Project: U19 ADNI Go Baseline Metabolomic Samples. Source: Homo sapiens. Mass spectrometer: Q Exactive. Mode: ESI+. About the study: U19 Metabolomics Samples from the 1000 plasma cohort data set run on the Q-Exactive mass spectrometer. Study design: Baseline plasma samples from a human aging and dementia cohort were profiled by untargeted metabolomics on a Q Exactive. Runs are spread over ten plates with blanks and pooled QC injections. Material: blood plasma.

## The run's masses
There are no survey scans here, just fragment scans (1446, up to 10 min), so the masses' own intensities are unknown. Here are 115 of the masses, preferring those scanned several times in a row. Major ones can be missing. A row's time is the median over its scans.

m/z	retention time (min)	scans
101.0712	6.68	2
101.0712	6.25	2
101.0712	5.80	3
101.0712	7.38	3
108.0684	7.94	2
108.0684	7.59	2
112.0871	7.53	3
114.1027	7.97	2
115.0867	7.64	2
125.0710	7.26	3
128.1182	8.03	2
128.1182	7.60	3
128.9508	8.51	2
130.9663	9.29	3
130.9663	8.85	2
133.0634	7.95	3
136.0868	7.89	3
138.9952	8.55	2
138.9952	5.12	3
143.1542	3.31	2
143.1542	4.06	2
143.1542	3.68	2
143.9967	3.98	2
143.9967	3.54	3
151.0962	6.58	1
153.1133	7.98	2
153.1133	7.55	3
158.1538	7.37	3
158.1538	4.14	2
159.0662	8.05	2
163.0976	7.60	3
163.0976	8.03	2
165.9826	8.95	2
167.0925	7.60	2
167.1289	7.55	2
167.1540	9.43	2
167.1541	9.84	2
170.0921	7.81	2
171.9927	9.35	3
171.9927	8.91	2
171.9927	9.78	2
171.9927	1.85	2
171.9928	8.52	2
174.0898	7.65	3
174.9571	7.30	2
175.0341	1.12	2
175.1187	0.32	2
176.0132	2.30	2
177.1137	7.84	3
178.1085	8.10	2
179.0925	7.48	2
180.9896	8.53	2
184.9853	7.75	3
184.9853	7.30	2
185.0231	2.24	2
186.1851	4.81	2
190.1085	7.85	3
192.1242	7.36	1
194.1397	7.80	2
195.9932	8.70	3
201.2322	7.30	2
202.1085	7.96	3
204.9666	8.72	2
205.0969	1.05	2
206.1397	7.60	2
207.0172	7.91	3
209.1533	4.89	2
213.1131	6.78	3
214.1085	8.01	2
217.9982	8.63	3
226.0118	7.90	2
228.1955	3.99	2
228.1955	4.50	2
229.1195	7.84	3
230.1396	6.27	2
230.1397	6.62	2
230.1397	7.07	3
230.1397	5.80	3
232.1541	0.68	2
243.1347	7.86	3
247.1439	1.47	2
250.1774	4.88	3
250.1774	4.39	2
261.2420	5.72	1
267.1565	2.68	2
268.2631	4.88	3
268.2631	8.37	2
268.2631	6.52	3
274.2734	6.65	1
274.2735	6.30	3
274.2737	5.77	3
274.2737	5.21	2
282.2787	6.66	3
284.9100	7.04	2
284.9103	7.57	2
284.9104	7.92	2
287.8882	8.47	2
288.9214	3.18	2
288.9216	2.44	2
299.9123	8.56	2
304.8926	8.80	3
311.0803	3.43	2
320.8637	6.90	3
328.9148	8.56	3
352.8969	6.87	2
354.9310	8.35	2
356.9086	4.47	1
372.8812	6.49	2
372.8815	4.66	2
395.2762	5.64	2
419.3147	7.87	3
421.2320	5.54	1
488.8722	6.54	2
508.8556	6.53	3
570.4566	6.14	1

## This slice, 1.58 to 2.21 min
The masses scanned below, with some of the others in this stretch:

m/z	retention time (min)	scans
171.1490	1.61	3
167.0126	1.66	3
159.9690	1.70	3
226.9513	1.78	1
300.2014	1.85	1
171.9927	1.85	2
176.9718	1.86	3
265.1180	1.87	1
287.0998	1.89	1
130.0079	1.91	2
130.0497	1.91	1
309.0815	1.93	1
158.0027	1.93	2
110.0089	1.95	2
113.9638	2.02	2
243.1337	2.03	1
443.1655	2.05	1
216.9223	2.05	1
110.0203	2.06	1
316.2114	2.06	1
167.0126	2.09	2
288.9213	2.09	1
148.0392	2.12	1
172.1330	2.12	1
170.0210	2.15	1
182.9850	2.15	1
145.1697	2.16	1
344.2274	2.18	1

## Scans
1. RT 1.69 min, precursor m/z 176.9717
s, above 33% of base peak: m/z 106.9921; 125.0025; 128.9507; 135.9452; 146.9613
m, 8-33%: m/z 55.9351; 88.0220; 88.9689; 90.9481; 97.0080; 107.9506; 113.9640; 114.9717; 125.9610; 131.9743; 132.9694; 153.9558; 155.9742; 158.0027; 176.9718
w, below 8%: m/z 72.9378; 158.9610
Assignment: Likely inorganic or metal-containing ion. (p = 0.80)

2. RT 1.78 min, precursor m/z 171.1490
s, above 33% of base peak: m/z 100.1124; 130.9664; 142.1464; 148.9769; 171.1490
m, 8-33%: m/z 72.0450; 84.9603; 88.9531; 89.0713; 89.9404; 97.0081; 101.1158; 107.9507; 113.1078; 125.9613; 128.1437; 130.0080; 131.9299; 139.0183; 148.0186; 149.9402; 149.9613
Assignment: Ion C9H19N2O+, likely [M+H]+ of C9H18N2O; structure open. Much of the strong signal is not assigned to this ion.

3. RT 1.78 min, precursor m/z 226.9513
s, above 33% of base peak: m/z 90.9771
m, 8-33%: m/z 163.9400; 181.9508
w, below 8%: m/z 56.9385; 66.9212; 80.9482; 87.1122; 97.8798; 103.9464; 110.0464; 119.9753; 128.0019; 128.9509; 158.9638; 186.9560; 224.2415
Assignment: Likely salt cluster ion. (p = 0.80)

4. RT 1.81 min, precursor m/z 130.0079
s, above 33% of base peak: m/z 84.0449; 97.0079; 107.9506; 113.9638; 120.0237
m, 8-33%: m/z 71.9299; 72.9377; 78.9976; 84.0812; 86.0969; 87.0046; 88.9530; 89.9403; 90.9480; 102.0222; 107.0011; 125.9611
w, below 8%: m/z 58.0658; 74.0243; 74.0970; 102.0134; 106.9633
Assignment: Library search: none. No confident formula.

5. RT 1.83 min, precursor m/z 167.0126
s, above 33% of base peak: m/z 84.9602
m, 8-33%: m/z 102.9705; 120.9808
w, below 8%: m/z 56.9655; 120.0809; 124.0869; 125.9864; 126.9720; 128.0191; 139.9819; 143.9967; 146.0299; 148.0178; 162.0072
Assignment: Likely inorganic or metal-containing ion. (p = 0.80)

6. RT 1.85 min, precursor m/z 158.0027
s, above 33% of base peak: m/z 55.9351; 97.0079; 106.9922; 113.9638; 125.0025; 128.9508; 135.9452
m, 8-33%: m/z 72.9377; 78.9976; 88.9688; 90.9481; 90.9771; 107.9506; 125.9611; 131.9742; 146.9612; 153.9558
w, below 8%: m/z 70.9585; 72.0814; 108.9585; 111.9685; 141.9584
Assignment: Likely inorganic or metal-containing ion. This scan alone may not settle the call. (p = 0.78)

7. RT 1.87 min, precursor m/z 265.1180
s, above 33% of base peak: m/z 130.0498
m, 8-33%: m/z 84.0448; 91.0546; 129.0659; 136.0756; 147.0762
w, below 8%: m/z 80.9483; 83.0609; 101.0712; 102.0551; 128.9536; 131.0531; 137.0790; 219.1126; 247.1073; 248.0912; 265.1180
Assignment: C13H16N2O4, seen as [M+H]+. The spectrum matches Phenylacetylglutamine, NC(=O)CCC(NC(=O)Cc1ccccc1)C(=O)O (MSI level 2). Class: Organic acids and derivatives > Carboxylic acids and derivatives.
Peak assignments:
- m/z 83.0609 C4H7N2+
- m/z 84.0448 C4H6NO+
- m/z 91.0546 C7H7+ benzyl/tropylium
- m/z 101.0712 C4H9N2O+
- m/z 102.0551 C4H8NO2+
- m/z 129.0659 C5H9N2O2+
- m/z 130.0498 C5H8NO3+ from *C(CCC(N)=O)C(=O)O
- m/z 136.0756 C8H10NO+ from *NC(=O)Cc1ccccc1
- m/z 147.0762 C5H11N2O3+ from *NC(CCC(N)=O)C(=O)O
- m/z 219.1126 C12H15N2O2+ loss of CH2O2
- m/z 247.1073 C13H15N2O3+ loss of H2O
- m/z 248.0912 C13H14NO4+ loss of NH3
- m/z 265.1180 C13H17N2O4+ (precursor)

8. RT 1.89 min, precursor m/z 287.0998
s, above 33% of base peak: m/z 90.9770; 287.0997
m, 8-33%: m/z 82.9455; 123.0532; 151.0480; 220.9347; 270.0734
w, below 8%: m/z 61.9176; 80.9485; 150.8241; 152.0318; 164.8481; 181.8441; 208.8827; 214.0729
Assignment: Elutes with scan 7, and the two masses fit one molecule, C13H16N2O4, as [M+H]+ there and [M+Na]+ here. [M+Na]+ of C13H16N2O4: Phenylacetylglutamine, NC(=O)CCC(NC(=O)Cc1ccccc1)C(=O)O.

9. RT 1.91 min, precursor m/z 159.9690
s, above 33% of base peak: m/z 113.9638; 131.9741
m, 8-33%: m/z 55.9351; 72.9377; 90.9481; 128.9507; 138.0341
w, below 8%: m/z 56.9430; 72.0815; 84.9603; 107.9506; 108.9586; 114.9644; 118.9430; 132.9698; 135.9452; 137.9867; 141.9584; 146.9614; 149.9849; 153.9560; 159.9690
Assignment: Likely inorganic or metal-containing ion. (p = 0.80)

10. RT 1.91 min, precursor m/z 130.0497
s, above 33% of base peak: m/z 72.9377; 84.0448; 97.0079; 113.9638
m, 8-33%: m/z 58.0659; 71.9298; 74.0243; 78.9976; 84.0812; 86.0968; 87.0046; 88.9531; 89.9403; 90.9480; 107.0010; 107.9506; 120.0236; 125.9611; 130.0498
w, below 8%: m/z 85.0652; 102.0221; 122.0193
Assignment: The ion is C5H8NO3+. May be an in-source fragment. Much of the strong signal is not assigned to this ion.

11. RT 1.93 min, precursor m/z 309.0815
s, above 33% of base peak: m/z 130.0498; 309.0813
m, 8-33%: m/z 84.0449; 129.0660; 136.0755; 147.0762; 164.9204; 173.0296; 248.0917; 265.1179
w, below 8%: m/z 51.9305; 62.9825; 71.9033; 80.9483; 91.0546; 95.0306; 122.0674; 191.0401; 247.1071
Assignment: Comes out with scan 7, and together they fit one molecule, C13H16N2O4, as [M+H]+ there and [M+2Na-H]+ here. Going by this scan only: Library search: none. No confident formula. By mass alone: 147.0762 C5H11N2O3+, 130.0498 C5H8NO3+, 129.0660 C5H9N2O2+, 91.0546 C7H7+, 84.0449 C4H6NO+.

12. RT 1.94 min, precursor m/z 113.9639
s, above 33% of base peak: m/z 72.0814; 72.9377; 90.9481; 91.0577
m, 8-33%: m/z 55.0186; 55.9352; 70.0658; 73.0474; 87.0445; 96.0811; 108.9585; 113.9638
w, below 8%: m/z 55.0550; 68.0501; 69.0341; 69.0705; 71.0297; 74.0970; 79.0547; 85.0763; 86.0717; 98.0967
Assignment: Probably not a sample metabolite as such: iron adduct ion, FeC2H4NO+. (p = 0.97)

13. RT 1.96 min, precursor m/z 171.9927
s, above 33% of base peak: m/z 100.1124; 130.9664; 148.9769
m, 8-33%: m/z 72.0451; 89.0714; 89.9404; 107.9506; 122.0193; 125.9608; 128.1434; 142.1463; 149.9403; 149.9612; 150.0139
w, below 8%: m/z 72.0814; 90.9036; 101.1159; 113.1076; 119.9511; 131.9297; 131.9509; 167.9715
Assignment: Likely inorganic or metal-containing ion. (p = 0.80)

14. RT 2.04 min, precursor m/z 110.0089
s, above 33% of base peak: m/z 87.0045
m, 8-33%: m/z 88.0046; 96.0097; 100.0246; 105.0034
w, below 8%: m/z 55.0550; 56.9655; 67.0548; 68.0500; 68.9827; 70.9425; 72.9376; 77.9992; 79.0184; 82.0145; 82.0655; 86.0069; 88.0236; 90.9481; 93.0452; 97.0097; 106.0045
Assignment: Probably not a sample metabolite as such: magnesium adduct ion, MgC3H4NO2+. (p = 0.94)

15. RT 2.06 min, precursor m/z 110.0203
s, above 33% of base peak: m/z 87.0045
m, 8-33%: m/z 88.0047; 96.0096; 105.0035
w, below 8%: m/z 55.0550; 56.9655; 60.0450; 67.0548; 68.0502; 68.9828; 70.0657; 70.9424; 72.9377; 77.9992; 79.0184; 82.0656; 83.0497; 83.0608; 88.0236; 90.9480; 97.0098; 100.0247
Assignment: Likely inorganic or metal-containing ion. (p = 0.91)

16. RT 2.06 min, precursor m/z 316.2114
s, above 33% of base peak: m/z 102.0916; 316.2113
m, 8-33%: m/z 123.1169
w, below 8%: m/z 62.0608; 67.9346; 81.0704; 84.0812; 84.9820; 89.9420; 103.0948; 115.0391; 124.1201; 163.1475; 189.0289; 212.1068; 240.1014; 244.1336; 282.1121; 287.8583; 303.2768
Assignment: Ion C16H30NO5+, likely [M+H]+ of C16H29NO5; structure open. (p = 0.90). Likely class: Fatty Acyls.
Peak assignments:
- m/z 62.0608 C2H8NO+
- m/z 81.0704 C6H9+
- m/z 102.0916 C5H12NO+
- m/z 123.1169 C9H15+
- m/z 316.2113 C16H30NO5+ (precursor)
Structure candidates for C16H29NO5 [M+H]+, most likely first:
- COC(=O)CCC(=O)OCCN1C(C)(C)CC(O)CC1(C)C (0.11)
- CC1(C)CC(OC(=O)CCCC(=O)O)CC(C)(C)N1CCO (in silico) (0.03)
- COC(=O)CCC(=O)OC1CC(C)(C)N(CCO)C(C)(C)C1 (in silico) (0.03)
- something else (0.83)

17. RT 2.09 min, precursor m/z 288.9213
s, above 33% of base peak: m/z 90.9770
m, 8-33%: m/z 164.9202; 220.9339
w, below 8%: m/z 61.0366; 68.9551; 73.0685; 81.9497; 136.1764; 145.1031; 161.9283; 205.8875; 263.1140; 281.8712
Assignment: Likely inorganic or metal-containing ion. This scan alone may not settle the call. (p = 0.78)

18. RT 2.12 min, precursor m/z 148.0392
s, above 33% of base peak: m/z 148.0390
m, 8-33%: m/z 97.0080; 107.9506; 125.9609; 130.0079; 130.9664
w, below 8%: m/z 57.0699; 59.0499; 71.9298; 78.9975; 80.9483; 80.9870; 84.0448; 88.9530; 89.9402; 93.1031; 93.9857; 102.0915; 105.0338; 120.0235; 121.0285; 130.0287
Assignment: Ion C8H6NO2+, likely [M+H]+ of C8H5NO2; structure open.

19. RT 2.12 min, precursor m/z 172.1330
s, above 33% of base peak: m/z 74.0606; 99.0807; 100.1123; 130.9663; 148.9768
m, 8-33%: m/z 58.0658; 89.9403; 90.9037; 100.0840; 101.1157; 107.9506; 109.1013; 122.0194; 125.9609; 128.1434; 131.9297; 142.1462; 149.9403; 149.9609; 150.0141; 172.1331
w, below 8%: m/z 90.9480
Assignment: Ion C9H18NO2+, likely [M+H]+ of C9H17NO2; structure open. (p = 0.84).
Peak assignments:
- m/z 58.0658 C3H8N+
- m/z 74.0606 C3H8NO+ loss of C6H10O
- m/z 99.0807 C6H11O+ loss of C3H7NO
- m/z 100.1123 C6H14N+ loss of C3H4O2
- m/z 109.1013 C8H13+ loss of CH5NO2
- m/z 128.1434 C8H18N+ loss of CO2
- m/z 172.1331 C9H18NO2+ (precursor)

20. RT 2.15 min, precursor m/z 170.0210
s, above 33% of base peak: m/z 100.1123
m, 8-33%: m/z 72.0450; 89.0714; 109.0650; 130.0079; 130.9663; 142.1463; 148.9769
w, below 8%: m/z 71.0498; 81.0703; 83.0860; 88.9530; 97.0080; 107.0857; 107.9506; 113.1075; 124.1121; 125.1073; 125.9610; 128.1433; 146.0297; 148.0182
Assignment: Elutes with scan 18, and together they fit one molecule, C8H5NO2, as [M+H]+ there and [M+Na]+ here. So this ion is probably C8H5NNaO2+.

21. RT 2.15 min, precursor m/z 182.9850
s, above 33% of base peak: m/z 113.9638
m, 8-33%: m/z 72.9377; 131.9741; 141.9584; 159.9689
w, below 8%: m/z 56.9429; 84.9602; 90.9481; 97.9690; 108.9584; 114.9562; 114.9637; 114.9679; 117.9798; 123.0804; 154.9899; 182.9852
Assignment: Likely inorganic or metal-containing ion. (p = 0.80)

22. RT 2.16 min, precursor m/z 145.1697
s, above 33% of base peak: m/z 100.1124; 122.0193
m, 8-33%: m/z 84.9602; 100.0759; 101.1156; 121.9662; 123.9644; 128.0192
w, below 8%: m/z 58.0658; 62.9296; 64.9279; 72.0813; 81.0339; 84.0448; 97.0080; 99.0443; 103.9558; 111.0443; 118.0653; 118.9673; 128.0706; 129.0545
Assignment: Ion C8H21N2+, likely [M+H]+ of C8H20N2; structure open. Much of the strong signal is not assigned to this ion.

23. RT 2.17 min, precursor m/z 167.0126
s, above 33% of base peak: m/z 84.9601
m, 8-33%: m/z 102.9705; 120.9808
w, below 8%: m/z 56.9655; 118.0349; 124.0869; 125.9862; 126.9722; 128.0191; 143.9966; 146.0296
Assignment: Likely inorganic or metal-containing ion. (p = 0.80)

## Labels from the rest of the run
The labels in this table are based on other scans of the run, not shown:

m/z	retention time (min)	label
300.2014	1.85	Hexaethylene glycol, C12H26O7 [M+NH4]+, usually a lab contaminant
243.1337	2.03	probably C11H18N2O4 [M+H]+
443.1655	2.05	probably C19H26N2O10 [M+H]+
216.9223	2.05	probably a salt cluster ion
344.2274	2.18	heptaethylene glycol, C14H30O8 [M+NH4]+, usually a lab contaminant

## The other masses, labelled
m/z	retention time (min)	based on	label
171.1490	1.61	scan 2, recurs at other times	probably C9H18N2O [M+H]+ (the spectrum may be mixed) (perhaps background, or a peak's tail)
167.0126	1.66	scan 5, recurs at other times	probably an inorganic or metal-containing ion (perhaps background, or a peak's tail)
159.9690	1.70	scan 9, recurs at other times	probably an inorganic or metal-containing ion (perhaps background, or a peak's tail)
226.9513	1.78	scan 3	probably a salt cluster ion
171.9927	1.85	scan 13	probably an inorganic or metal-containing ion
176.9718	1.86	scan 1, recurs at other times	probably an inorganic or metal-containing ion (perhaps background, or a peak's tail)
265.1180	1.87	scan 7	putatively Phenylacetylglutamine, C13H16N2O4 [M+H]+
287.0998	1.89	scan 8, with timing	probably [M+Na]+ of the molecule that gives 265.1180 (putatively Phenylacetylglutamine)
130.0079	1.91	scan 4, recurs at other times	no label (perhaps background, or a peak's tail)
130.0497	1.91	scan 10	probably C5H8NO3+ (the spectrum may be mixed)
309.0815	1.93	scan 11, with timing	probably [M+2Na-H]+ of the molecule that gives 265.1180 (putatively Phenylacetylglutamine)
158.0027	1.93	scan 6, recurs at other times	probably an inorganic or metal-containing ion (perhaps background, or a peak's tail)
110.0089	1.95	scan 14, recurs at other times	probably a magnesium adduct ion (perhaps background, or a peak's tail)
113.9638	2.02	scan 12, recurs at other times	probably an iron adduct ion (perhaps background, or a peak's tail)
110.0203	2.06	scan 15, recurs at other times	probably an inorganic or metal-containing ion (perhaps background, or a peak's tail)
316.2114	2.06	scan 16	probably C16H29NO5 [M+H]+
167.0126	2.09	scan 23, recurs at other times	probably an inorganic or metal-containing ion (perhaps background, or a peak's tail)
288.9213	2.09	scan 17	probably an inorganic or metal-containing ion
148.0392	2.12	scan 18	probably C8H5NO2 [M+H]+
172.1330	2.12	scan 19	probably C9H17NO2 [M+H]+
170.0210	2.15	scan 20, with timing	probably [M+Na]+ of the molecule that gives 148.0392 (C8H5NO2)
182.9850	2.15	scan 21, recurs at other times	probably an inorganic or metal-containing ion (perhaps background, or a peak's tail)
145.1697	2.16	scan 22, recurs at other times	probably C8H20N2 [M+H]+ (the spectrum may be mixed) (perhaps background, or a peak's tail)

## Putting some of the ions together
- At 1.87 min, 3 masses probably come from one molecule, putatively Phenylacetylglutamine (C13H16N2O4): 265.1180 [M+H]+, 287.0998 [M+Na]+ and 309.0815 [M+2Na-H]+.
- At 2.12 min, 2 masses probably come from one molecule, C8H5NO2: 148.0392 [M+H]+ and 170.0210 [M+Na]+.